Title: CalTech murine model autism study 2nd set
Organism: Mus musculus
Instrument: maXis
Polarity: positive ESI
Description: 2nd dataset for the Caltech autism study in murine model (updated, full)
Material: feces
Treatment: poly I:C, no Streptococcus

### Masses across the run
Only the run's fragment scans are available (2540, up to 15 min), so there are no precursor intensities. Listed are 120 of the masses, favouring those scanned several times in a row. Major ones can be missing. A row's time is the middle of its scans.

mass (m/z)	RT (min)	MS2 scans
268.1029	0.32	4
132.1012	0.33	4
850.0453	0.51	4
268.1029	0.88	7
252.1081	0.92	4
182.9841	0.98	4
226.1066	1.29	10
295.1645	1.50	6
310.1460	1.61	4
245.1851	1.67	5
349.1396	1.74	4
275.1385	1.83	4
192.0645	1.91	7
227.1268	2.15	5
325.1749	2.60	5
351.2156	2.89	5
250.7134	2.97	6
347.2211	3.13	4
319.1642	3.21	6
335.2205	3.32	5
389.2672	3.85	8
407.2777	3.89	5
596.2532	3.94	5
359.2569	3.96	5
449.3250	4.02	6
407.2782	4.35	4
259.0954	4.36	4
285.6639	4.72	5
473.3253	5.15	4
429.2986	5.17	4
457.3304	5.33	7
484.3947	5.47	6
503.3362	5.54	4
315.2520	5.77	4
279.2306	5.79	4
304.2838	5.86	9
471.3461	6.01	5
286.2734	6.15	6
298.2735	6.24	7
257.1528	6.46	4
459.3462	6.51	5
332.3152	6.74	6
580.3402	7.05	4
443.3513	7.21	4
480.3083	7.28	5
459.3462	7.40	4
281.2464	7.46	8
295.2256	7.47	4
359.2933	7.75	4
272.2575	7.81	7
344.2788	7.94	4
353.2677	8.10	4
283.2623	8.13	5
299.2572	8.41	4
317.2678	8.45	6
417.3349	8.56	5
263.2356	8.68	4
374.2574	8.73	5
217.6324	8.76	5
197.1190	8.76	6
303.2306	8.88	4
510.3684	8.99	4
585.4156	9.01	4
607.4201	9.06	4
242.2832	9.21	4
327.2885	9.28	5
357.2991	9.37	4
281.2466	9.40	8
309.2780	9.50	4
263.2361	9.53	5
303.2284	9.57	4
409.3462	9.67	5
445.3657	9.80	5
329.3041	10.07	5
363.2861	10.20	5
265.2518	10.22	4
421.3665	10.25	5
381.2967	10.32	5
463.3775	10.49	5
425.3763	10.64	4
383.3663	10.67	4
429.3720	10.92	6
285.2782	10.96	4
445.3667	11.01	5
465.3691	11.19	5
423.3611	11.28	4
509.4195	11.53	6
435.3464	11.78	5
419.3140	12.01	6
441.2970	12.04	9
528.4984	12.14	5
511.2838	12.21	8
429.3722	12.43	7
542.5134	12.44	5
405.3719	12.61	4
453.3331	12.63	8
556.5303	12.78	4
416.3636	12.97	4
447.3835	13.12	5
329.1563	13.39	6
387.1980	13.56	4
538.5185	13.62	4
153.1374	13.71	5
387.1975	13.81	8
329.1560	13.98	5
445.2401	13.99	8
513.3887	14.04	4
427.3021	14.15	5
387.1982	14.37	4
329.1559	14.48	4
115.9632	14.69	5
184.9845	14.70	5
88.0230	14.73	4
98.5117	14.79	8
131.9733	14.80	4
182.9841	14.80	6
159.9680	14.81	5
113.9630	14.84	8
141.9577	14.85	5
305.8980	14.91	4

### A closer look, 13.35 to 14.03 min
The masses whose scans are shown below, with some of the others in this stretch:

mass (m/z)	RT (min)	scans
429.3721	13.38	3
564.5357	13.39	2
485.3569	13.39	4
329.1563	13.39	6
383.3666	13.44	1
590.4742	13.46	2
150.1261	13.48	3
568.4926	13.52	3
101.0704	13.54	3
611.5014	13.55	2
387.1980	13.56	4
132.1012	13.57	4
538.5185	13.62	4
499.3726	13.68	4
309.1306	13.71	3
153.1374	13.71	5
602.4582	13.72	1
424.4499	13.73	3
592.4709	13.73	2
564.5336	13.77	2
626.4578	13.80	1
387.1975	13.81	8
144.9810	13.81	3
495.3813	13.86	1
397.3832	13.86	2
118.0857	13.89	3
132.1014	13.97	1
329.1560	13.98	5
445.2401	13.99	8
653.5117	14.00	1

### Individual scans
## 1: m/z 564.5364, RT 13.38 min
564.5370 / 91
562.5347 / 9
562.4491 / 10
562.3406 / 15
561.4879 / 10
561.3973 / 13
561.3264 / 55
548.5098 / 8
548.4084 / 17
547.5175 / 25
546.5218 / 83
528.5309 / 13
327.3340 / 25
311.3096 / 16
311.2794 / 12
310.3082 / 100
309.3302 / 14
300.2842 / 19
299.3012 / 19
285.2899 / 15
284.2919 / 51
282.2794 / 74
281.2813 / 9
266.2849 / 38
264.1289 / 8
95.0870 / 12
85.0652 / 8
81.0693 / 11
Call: By mass alone: 81.0693 C6H9+. No confident formula. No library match.

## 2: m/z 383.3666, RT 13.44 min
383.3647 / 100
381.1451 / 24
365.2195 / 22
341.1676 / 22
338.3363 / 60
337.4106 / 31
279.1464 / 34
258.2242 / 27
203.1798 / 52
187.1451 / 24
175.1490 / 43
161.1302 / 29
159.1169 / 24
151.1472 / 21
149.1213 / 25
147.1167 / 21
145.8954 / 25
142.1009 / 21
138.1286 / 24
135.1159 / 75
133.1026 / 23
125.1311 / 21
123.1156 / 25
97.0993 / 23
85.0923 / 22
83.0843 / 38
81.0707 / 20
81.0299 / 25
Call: Tentative composition C28H47+.

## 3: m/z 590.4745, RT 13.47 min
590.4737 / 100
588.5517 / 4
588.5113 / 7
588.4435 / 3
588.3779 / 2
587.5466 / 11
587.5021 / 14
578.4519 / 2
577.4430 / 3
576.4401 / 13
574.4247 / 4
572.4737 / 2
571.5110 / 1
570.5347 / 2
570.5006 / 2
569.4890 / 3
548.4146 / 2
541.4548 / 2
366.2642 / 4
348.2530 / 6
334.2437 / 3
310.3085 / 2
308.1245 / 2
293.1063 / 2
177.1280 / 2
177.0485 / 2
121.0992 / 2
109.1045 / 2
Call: Tentative composition C34H65NNaO5+. This ion alone may not settle the call.

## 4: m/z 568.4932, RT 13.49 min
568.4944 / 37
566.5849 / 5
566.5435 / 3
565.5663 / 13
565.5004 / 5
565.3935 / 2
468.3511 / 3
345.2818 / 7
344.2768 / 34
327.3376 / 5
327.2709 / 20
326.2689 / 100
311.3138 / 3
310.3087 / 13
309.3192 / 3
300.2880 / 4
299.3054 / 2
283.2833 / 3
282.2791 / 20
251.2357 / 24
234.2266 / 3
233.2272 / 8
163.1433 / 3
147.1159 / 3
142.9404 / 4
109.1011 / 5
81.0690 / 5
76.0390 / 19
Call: Composition C34H66NO5+; not identified further.

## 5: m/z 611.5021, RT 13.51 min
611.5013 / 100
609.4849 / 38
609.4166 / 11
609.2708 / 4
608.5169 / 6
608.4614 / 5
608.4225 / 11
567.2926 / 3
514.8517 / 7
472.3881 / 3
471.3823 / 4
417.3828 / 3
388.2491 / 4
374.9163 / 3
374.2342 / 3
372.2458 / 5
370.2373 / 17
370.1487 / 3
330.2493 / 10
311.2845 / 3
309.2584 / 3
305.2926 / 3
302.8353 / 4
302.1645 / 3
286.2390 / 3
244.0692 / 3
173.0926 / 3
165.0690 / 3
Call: Tentative composition C40H67O4+.

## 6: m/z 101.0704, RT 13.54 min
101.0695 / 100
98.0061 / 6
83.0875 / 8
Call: Tentative composition C4H9N2O+. This scan alone may not settle the call.

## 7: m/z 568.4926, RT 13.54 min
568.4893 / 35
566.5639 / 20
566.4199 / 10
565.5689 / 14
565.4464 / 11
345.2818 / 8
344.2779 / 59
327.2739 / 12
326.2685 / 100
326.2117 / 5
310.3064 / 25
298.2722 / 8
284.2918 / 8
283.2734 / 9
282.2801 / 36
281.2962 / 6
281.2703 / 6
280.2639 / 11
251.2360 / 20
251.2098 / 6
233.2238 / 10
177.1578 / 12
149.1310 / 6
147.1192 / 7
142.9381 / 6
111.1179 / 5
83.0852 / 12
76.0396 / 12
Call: C34H66NO5+; most likely C34H65NO5 as [M+H]+. No structure assigned. This scan alone may not settle the call.
Candidates for C34H65NO5 [M+H]+, with the chance of each:
2-(9-dodecanoyloxyicosanoylamino)acetic acid, CCCCCCCCCCCC(=O)OC(CCCCCCCCCCC)CCCCCCCC(=O)NCC(=O)O: 0.06
2-(8-hexadecanoyloxyhexadecanoylamino)acetic acid, CCCCCCCCCCCCCCCC(=O)OC(CCCCCCCC)CCCCCCC(=O)NCC(=O)O: 0.06
2-(9-tridecanoyloxynonadecanoylamino)acetic acid, CCCCCCCCCCCCC(=O)OC(CCCCCCCCCC)CCCCCCCC(=O)NCC(=O)O: 0.06
2-(7-icosanoyloxydodecanoylamino)acetic acid, CCCCCCCCCCCCCCCCCCCC(=O)OC(CCCCC)CCCCCC(=O)NCC(=O)O: 0.06
2-(9-undecanoyloxyhenicosanoylamino)acetic acid, CCCCCCCCCCCCC(CCCCCCCC(=O)NCC(=O)O)OC(=O)CCCCCCCCCC: 0.04
something else: 0.72

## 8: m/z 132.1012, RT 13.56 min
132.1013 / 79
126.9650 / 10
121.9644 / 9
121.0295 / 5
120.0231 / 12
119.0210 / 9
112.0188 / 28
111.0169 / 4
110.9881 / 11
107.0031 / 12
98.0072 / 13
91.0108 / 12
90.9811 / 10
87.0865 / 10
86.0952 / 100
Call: Neutral losses: CH2O2 to 86.0952. Tentatively Leucine, CC(C)CC(N)C(=O)O or a related isomer (C6H13NO2, [M+H]+). Class: Carboxylic acids and derivatives. This scan alone may not settle the call.

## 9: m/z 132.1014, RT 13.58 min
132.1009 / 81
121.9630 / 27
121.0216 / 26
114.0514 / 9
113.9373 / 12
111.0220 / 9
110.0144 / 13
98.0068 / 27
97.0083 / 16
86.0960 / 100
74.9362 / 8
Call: Neutral losses: CH2O2 to 86.0960. C6H14NO2+; most likely C6H13NO2 as [M+H]+. No structure assigned.

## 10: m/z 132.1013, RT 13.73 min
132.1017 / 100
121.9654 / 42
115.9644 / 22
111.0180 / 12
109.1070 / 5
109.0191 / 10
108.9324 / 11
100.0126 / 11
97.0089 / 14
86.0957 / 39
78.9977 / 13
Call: Neutral losses: CH2O2 to 86.0957. C6H14NO2+; most likely C6H13NO2 as [M+H]+. No structure assigned.

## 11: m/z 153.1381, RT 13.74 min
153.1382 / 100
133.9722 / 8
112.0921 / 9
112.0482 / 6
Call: Tentative composition C9H17N2+. This scan alone may not settle the call.

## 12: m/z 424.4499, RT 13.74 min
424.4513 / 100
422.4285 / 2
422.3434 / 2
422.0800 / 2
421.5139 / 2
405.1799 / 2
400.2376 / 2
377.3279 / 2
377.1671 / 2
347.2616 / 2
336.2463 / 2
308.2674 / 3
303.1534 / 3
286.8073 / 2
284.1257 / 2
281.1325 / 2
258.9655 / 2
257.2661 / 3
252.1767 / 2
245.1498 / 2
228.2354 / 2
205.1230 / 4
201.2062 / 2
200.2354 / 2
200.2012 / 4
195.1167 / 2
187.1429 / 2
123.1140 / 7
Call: Tentative composition C28H58NO+. This scan alone may not settle the call.

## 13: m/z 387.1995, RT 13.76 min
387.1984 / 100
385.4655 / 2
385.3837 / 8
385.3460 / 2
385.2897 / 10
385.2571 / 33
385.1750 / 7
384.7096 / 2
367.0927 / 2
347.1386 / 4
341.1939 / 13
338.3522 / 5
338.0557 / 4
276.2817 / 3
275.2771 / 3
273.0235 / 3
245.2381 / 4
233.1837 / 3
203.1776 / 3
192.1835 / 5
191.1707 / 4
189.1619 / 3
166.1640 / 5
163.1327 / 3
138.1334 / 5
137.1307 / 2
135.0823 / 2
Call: Neutral losses: CH2O2 to 341.1939. By mass alone: 163.1327 C8H19O3+. No confident formula. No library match.

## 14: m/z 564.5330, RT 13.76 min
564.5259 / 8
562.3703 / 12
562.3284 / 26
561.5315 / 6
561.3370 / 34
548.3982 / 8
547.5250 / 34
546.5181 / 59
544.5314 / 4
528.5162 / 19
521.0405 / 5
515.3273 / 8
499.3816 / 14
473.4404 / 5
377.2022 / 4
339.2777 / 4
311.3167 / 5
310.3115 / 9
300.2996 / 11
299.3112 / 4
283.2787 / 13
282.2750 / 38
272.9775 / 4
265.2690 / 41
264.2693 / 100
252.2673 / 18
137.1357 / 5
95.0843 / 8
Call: Composition C36H70NO3+; not identified further. This scan alone may not settle the call. Some main peaks are unassigned, so the spectrum may be mixed.

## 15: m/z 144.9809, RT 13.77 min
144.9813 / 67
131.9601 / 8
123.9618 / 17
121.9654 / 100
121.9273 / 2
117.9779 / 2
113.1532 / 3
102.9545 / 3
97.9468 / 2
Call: Reads as inorganic or metal-containing ion.

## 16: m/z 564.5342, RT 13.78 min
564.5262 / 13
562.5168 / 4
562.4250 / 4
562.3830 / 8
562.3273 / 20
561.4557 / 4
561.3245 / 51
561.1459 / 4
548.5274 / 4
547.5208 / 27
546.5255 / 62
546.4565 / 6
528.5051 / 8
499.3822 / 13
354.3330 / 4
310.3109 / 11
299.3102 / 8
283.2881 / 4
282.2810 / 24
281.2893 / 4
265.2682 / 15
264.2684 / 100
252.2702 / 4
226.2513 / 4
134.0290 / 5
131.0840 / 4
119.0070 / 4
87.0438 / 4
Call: Composition C36H70NO3+; not identified further. This scan alone may not settle the call.

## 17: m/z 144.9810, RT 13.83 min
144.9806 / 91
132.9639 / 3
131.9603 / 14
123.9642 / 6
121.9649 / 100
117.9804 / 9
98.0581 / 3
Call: Reads as inorganic or metal-containing ion.

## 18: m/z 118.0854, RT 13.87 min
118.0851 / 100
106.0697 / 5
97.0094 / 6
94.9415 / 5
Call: Tentative composition C5H12NO2+. This scan alone may not settle the call.

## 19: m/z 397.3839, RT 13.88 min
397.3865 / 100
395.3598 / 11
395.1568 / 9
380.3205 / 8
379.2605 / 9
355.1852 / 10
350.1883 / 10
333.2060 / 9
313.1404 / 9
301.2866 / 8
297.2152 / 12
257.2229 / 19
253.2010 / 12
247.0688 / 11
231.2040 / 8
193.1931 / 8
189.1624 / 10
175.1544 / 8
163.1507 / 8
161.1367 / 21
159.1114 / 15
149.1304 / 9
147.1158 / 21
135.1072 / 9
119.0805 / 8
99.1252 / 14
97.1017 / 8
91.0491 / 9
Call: By mass alone: 147.1158 C11H15+, 119.0805 C4H11N2O2+. No confident formula. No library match.

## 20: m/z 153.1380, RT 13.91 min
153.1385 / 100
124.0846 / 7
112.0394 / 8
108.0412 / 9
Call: Tentative composition C9H17N2+. This scan alone may not settle the call.

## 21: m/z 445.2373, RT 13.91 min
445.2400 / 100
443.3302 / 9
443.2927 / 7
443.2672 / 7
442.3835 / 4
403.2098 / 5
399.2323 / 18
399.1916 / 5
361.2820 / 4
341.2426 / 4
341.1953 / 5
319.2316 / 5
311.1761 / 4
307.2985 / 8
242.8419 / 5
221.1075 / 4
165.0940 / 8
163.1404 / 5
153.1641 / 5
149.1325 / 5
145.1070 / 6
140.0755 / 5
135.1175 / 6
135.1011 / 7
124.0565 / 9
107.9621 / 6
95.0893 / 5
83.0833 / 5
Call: By mass alone: 145.1070 C5H13N4O+, 135.1011 C6H15O3+. No confident formula. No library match.

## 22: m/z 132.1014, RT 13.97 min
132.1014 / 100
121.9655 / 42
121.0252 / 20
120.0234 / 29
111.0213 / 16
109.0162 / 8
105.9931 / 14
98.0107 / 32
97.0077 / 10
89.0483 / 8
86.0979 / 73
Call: Composition C6H14NO2+; not identified further.

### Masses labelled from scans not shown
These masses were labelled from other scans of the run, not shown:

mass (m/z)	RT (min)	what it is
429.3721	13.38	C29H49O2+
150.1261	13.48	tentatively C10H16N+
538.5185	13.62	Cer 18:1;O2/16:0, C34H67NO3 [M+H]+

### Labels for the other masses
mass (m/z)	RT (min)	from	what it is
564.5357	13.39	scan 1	unknown
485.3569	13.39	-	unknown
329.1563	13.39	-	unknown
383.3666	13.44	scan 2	tentatively C28H47+
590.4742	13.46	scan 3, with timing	probably [M+Na]+ of the molecule that gives 568.4926 (C34H65NO5)
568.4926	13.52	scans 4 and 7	probably C34H65NO5 [M+H]+
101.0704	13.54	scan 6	tentatively C4H9N2O+
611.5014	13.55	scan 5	tentatively C40H67O4+
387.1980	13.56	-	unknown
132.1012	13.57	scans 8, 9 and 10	tentatively Leucine or an isomer, C6H13NO2 [M+H]+
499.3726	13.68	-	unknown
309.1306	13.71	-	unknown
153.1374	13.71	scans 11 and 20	tentatively C9H17N2+
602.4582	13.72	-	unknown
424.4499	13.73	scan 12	tentatively C28H58NO+
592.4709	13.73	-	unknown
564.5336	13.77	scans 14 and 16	probably C36H70NO3+ (the spectrum may be mixed)
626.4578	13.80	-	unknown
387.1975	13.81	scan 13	unknown
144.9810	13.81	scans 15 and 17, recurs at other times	probably an inorganic or metal-containing ion (perhaps background, or a peak's tail)
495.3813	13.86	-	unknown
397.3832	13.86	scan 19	unknown
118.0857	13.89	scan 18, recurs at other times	tentatively C5H12NO2+ (perhaps background, or a peak's tail)
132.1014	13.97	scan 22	probably C6H14NO2+
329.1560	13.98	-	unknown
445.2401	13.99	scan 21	unknown
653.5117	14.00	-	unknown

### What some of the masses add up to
- At 13.52 min, 2 masses probably come from one molecule, C34H65NO5: 568.4926 [M+H]+ and 590.4742 [M+Na]+.